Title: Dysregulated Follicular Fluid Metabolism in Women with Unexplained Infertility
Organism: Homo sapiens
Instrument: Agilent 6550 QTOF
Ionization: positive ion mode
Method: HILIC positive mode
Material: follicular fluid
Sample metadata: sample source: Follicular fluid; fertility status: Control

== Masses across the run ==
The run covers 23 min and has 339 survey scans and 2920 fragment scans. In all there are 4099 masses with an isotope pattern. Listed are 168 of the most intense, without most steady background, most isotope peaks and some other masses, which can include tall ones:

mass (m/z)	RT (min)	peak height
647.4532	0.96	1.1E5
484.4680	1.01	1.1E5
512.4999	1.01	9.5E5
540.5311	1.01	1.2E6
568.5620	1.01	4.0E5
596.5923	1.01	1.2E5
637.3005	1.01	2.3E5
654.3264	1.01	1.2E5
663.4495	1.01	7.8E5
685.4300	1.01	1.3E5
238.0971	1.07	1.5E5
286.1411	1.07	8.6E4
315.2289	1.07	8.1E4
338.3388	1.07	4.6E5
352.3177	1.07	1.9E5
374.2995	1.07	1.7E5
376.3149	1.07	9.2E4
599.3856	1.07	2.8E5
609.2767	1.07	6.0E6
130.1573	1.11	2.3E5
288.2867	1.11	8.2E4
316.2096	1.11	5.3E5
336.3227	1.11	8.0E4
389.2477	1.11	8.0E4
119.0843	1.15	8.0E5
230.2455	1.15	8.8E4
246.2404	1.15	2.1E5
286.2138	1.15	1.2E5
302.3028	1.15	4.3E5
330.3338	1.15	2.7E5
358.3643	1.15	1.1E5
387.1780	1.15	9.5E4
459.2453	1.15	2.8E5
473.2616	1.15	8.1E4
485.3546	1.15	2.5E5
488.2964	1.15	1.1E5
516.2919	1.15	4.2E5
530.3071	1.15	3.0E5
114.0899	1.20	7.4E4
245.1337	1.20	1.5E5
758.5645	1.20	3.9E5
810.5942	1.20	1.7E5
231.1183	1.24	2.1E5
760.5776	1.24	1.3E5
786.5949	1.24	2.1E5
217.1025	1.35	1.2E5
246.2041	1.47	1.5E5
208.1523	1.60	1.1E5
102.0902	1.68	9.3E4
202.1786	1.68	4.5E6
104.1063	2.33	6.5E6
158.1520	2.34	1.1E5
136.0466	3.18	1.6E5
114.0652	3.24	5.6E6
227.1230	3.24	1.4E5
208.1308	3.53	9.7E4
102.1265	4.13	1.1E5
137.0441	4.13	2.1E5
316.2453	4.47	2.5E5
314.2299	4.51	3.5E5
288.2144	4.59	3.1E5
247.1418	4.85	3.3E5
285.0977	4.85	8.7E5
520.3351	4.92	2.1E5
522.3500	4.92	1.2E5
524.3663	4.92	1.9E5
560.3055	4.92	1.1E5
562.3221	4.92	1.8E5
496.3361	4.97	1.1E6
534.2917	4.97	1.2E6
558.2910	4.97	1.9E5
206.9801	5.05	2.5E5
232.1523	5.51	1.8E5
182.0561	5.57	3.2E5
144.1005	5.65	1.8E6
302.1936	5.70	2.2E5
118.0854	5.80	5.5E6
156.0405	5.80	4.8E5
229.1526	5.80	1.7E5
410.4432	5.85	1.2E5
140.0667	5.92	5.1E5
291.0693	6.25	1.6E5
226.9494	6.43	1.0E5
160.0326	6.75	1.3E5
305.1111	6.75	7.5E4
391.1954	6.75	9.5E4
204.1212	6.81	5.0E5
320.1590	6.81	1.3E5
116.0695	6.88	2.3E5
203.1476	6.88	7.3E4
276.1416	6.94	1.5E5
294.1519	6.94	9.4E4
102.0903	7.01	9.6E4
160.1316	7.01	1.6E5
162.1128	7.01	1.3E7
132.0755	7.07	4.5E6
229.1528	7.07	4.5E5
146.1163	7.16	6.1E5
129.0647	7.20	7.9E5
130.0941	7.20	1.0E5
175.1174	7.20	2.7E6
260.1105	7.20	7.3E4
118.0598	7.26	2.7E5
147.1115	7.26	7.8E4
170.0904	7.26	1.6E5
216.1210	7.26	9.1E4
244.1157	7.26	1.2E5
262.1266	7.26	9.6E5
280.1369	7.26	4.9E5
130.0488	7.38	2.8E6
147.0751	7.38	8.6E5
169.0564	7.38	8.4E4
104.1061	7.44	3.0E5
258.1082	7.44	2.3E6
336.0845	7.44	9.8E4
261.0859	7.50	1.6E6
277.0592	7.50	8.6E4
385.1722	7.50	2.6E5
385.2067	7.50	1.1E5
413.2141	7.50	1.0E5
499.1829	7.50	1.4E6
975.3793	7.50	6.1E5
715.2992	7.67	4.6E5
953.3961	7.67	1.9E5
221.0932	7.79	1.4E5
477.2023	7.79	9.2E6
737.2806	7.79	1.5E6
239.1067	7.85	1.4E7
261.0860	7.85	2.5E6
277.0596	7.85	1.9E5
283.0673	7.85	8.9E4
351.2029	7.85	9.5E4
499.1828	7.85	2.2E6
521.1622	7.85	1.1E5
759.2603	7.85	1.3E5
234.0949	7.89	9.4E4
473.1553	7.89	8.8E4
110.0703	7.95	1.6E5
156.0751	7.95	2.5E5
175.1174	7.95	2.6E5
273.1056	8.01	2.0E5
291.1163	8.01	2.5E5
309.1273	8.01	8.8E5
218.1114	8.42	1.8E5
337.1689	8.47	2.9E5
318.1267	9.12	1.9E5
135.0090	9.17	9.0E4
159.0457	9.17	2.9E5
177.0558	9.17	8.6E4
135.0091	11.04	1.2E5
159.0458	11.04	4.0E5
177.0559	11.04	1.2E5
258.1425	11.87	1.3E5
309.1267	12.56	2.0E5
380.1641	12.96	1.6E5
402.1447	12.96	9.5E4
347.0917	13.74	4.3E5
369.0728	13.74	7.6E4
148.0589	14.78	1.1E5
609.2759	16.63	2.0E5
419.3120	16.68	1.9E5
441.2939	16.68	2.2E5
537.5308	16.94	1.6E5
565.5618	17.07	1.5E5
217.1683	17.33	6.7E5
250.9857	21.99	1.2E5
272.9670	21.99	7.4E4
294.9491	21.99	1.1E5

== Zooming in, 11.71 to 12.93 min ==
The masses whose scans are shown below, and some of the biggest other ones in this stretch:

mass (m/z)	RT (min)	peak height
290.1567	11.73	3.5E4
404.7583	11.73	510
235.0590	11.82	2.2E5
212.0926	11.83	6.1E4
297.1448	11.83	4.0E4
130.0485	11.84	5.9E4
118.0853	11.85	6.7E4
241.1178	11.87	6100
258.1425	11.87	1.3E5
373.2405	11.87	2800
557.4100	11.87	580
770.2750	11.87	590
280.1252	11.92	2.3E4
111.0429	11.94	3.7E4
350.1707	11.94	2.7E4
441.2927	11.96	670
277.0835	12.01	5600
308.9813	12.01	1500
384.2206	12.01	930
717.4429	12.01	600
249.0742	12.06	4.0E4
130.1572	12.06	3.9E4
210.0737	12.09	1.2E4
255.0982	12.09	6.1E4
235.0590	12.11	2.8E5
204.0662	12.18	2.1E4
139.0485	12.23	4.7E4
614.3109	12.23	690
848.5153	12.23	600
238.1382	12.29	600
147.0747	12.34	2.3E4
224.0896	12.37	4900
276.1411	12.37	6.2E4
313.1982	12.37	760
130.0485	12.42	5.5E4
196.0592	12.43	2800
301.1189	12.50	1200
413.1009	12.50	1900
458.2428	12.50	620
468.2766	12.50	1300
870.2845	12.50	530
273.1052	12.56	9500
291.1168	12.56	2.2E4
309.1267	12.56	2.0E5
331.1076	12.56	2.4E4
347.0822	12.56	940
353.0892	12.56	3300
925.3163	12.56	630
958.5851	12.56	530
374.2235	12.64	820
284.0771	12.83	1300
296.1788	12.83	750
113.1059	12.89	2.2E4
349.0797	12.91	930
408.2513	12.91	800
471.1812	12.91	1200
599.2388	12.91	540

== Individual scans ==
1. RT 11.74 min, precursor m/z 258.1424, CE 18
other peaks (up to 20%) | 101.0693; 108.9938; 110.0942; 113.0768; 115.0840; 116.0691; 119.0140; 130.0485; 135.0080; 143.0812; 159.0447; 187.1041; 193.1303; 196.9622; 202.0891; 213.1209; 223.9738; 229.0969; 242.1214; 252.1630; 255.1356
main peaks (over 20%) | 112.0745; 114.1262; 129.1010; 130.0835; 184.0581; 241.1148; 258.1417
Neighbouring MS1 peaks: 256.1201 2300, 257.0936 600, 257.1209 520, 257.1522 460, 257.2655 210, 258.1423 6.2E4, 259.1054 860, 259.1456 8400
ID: Ion formula probably C11H20N3O4+. This scan alone may not settle the call.
Annotated peaks: 258.1417: C11H20N3O4+ precursor; 213.1209: C10H17N2O3+ loss of CH3NO; 184.0581: C8H10NO4+ loss of C3H10N2; 143.0812: C6H11N2O2+; 130.0485: C5H8NO3+; 129.1010: C6H13N2O+; 116.0691: C5H10NO2+; 114.1262: C7H16N+; 112.0745: C6H10NO+; 101.0693: C4H9N2O+

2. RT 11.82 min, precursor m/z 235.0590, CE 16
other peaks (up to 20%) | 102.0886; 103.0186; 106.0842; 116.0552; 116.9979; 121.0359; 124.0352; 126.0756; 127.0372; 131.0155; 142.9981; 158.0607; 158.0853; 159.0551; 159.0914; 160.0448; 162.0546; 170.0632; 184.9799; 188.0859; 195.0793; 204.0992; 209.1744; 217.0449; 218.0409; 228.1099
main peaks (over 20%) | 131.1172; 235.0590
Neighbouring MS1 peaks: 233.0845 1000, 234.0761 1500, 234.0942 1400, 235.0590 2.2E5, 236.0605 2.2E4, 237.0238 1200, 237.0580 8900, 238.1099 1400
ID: Neutral losses: C5H8O4 to 103.0186.

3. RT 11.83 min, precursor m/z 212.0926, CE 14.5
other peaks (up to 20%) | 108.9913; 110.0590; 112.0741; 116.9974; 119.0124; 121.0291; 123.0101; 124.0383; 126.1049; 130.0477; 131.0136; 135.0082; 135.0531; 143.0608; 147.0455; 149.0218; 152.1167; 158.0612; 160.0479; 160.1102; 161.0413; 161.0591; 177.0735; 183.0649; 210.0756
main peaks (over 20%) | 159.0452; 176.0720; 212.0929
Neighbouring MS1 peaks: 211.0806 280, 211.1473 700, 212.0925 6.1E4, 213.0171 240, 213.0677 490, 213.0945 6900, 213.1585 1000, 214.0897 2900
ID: Ranked ion formulas (unconfirmed): C7H18NO4S+, score 0.28. Neutral losses: 2 H2O to 176.0720, 3 H2O to 158.0612.

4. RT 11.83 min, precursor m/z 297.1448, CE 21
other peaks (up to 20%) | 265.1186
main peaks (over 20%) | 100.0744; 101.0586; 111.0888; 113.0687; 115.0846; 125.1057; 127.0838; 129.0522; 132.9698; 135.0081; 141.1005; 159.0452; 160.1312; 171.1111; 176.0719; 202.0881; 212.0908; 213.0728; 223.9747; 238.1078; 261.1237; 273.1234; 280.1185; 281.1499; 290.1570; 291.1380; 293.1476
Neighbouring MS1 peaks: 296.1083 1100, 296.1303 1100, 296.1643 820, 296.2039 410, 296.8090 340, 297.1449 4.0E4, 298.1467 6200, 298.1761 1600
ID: Neutral losses: NH3 to 280.1185, CH4O to 265.1186, 2 H2O to 261.1237. Low-mass fragments fit 125.1057 C7H13N2+.

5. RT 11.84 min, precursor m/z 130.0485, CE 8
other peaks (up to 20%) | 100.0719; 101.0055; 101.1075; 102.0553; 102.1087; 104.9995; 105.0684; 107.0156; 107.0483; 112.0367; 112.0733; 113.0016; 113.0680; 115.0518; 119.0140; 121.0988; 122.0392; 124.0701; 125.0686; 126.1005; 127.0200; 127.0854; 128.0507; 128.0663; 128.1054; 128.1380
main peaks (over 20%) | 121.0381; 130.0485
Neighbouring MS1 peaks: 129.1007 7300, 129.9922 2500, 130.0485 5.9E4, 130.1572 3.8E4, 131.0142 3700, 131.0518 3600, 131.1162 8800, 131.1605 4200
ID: Ion formula probably C5H8NO3+.

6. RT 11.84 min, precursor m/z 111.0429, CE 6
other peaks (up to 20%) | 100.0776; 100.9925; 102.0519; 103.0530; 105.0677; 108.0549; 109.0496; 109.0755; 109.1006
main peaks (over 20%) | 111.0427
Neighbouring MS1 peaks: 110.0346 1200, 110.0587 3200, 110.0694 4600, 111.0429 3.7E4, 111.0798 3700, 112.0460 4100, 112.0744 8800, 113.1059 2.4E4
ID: No annotation.

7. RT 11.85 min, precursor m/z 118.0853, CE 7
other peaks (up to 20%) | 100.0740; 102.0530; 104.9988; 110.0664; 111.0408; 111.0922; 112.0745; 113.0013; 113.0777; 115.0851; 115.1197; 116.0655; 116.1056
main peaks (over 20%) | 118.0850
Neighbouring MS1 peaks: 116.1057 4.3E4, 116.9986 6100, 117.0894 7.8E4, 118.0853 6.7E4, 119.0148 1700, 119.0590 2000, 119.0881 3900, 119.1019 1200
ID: The ion is C5H12NO2+.

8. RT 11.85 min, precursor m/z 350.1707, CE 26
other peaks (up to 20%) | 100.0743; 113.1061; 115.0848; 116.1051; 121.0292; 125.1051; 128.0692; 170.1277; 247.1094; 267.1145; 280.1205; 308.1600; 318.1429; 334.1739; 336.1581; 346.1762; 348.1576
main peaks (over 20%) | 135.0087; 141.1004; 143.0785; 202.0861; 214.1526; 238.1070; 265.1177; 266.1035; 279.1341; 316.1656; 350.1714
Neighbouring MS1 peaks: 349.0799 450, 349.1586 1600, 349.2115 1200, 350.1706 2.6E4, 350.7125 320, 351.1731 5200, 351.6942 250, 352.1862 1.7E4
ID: Neutral losses: CH4O to 318.1429, C2H2O to 308.1600. Low-mass fragments fit 115.0848 C5H11N2O+, 113.1061 C6H13N2+.

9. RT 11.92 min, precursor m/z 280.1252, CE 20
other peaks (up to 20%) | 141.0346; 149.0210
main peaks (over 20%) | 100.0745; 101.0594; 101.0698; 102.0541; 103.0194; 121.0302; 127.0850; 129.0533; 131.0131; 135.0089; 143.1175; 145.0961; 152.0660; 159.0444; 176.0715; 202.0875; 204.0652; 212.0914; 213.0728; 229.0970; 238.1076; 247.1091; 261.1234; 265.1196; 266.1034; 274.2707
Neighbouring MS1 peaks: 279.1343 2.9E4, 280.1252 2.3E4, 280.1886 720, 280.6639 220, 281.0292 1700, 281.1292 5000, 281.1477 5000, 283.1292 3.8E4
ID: Ion formula probably C11H19N3NaO4+. Another ion of the same compound would help confirm this.

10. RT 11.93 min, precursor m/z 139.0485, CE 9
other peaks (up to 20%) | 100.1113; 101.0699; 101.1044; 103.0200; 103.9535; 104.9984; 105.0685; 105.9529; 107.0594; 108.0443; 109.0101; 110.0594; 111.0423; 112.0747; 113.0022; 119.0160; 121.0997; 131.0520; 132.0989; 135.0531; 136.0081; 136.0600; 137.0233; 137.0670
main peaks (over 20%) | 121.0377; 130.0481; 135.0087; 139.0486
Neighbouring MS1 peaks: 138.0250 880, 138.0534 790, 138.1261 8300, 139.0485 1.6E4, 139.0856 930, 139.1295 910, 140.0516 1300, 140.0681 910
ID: Ion formula probably C6H7N2O2+. This spectrum alone may not be enough to confirm it.

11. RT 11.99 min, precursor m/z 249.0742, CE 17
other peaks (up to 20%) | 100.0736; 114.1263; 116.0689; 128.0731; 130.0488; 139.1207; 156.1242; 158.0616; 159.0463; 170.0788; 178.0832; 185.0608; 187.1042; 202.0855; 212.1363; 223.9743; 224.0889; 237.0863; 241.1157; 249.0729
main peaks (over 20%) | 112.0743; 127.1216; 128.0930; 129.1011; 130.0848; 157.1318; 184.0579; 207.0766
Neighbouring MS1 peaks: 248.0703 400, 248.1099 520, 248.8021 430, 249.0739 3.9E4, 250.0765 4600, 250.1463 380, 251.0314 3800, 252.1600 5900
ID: Low-mass fragments fit 130.0488 C5H8NO3+, 116.0689 C5H10NO2+.

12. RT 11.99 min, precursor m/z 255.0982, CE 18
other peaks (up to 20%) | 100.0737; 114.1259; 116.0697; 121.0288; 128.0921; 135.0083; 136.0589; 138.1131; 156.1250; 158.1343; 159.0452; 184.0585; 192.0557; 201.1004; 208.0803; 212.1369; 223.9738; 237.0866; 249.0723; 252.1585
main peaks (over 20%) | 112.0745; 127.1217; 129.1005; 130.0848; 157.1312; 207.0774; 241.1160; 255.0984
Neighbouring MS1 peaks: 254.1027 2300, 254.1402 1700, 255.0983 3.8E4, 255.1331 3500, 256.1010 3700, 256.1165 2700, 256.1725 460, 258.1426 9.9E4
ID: Low-mass fragments fit 127.1217 C7H15N2+, 116.0697 C5H10NO2+, 114.1259 C7H16N+.

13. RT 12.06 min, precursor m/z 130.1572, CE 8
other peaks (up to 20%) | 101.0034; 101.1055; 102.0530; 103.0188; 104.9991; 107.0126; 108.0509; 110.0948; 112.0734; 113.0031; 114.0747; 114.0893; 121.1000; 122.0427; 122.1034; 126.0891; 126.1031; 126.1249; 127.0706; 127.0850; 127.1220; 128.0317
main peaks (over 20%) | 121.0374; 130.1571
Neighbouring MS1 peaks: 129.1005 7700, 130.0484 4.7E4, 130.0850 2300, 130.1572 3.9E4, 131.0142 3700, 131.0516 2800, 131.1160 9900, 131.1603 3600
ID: Not annotated. The spectrum may be mixed.

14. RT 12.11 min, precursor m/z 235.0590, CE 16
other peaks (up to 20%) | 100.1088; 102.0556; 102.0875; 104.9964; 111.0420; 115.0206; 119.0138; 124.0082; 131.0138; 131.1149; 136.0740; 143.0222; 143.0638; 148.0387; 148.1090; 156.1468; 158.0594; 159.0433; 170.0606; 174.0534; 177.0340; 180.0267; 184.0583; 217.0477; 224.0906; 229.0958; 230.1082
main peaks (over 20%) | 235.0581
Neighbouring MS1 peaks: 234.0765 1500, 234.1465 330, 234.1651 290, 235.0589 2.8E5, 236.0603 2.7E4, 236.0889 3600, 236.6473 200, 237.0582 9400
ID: Neutral losses: H2O to 217.0477.

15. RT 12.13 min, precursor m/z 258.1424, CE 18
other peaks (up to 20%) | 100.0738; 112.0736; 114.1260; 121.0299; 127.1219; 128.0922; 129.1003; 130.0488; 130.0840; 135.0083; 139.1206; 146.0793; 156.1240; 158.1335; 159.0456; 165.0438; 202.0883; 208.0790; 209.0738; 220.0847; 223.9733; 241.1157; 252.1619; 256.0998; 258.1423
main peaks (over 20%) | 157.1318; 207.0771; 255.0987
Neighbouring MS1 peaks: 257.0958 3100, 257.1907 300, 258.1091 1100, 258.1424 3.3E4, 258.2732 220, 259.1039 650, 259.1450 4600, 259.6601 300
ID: Ion formula probably C11H20N3O4+. This scan alone may not settle the call.

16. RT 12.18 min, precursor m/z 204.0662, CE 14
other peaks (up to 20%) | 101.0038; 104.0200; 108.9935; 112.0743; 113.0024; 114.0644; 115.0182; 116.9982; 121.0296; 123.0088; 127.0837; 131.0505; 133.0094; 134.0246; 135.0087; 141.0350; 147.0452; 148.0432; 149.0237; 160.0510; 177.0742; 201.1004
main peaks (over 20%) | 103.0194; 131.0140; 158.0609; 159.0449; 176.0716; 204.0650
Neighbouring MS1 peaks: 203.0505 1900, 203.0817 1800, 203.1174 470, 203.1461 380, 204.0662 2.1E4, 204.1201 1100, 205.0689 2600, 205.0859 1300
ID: Neutral losses: CO to 176.0716, CH3NO to 159.0449, CH2O2 to 158.0609.

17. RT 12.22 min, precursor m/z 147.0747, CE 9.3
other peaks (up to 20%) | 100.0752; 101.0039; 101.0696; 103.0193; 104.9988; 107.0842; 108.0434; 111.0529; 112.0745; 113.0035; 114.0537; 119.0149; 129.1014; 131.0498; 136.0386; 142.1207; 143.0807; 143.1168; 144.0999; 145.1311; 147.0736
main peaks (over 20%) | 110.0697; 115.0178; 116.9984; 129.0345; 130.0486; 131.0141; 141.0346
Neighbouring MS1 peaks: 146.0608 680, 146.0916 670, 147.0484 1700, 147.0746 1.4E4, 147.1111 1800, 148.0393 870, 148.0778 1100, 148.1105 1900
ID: Neutral losses: NH3 to 130.0486. Low-mass fragments fit 130.0486 C5H8NO3+, 114.0537 C5H8NO2+, 110.0697 C5H8N3+, 101.0696 C4H9N2O+, 100.0752 C5H10NO+.

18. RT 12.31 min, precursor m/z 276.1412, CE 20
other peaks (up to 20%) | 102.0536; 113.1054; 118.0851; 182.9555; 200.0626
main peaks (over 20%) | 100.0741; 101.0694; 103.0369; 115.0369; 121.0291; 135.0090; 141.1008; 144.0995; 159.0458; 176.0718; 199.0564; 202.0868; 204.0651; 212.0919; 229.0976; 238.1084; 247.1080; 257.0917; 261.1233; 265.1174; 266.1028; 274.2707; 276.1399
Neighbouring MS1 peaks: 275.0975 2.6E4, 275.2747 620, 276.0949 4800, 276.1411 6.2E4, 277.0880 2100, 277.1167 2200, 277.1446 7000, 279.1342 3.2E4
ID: Neutral losses: C5H8O4 to 144.0995. Low-mass fragments fit 118.0851 C5H12NO2+, 113.1054 C6H13N2+, 102.0536 C4H8NO2+, 101.0694 C4H9N2O+.

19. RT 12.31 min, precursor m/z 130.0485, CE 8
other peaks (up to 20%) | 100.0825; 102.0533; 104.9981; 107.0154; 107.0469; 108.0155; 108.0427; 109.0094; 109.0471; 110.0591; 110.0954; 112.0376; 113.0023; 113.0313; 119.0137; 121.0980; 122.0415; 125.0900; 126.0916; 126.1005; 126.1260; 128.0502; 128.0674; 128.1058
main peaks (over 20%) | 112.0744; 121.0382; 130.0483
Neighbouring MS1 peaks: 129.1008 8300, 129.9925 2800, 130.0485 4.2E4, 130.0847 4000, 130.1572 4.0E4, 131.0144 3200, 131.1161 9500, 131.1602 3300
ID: Ion formula probably C5H8NO3+. This scan alone may not settle the call. The spectrum may be mixed.

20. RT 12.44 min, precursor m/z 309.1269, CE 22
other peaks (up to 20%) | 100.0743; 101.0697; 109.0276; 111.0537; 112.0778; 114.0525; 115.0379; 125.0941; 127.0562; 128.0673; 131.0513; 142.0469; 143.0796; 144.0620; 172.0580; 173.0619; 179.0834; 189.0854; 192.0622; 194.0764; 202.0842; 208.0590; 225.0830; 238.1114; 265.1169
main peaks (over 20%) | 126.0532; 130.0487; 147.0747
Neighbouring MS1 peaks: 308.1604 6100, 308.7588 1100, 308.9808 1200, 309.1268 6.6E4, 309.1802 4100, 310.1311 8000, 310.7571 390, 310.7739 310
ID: Ion C11H21N2O8+, likely [M+H]+ of C11H20N2O8; structure open.
Ranked candidates for C11H20N2O8 [M+H]+: NC(=O)CCC(NC1OC(CO)C(O)C(O)C1O)C(=O)O: 0.18; NC(=O)CCC(NC(C=O)C(O)C(O)C(O)CO)C(=O)O (in silico): 0.03; other: 0.79
Annotated peaks: 208.0590: C10H10NO4+; 189.0854: C7H13N2O4+; 172.0580: C7H10NO4+; 147.0747: C5H11N2O3+; 143.0796: C6H11N2O2+; 130.0487: C5H8NO3+; 126.0532: C6H8NO2+; 125.0941: C8H13O+; 115.0379: C5H7O3+; 101.0697: C4H9N2O+; 100.0743: C5H10NO+

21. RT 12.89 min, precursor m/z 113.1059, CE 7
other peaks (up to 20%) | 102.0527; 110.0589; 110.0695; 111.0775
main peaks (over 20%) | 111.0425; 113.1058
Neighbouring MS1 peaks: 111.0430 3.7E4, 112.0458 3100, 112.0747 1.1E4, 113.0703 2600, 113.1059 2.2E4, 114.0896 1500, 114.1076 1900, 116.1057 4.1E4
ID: Ion formula probably C6H13N2+. Possibly formed in the source.

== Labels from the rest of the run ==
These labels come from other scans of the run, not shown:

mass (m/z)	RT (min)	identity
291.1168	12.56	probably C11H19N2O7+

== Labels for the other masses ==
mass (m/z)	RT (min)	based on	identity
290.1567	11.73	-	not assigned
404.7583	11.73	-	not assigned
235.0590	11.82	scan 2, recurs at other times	not assigned (perhaps background, or a peak's tail)
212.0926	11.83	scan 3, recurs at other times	not assigned (perhaps background, or a peak's tail)
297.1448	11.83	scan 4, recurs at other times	not assigned (perhaps background, or a peak's tail)
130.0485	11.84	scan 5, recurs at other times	tentatively C5H8NO3+ (perhaps background, or a peak's tail)
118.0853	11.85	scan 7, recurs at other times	probably C5H12NO2+ (perhaps background, or a peak's tail)
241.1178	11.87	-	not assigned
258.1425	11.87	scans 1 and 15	tentatively C11H20N3O4+
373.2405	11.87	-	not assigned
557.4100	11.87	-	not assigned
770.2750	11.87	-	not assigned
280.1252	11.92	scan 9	tentatively C11H19N3NaO4+
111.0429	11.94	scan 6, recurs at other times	not assigned (perhaps background, or a peak's tail)
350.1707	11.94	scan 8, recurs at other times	not assigned (perhaps background, or a peak's tail)
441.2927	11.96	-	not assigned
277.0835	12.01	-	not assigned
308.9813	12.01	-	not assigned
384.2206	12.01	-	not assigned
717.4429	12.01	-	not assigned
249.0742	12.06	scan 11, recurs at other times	not assigned (perhaps background, or a peak's tail)
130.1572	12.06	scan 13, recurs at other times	not assigned (perhaps background, or a peak's tail)
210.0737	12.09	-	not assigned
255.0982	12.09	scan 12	not assigned
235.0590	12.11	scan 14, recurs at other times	not assigned (perhaps background, or a peak's tail)
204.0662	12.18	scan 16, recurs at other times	not assigned (perhaps background, or a peak's tail)
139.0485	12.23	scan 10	tentatively C6H7N2O2+
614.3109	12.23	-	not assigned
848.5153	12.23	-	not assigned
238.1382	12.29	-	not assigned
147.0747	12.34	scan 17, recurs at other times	not assigned (perhaps background, or a peak's tail)
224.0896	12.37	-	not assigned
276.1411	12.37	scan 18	not assigned
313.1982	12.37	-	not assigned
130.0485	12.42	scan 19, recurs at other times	tentatively C5H8NO3+ (the spectrum may be mixed) (perhaps background, or a peak's tail)
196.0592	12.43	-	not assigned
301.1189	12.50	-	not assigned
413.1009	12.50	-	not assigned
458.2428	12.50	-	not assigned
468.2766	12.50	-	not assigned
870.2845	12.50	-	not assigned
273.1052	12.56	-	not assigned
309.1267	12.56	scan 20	probably C11H20N2O8 [M+H]+
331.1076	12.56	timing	probably [M+Na]+ of the molecule that gives 309.1267 (C11H20N2O8)
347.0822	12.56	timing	probably [M+K]+ of the molecule that gives 309.1267 (C11H20N2O8)
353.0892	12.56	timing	probably [M+2Na-H]+ of the molecule that gives 309.1267 (C11H20N2O8)
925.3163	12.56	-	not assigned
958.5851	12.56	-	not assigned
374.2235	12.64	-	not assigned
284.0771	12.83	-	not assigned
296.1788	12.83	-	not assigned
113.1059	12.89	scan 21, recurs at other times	tentatively C6H13N2+ (perhaps background, or a peak's tail)
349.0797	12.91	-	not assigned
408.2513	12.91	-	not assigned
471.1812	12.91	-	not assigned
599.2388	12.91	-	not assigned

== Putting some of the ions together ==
- At 12.56 min, 4 masses probably come from one molecule, C11H20N2O8: 309.1267 [M+H]+, 331.1076 [M+Na]+, 347.0822 [M+K]+ and 353.0892 [M+2Na-H]+.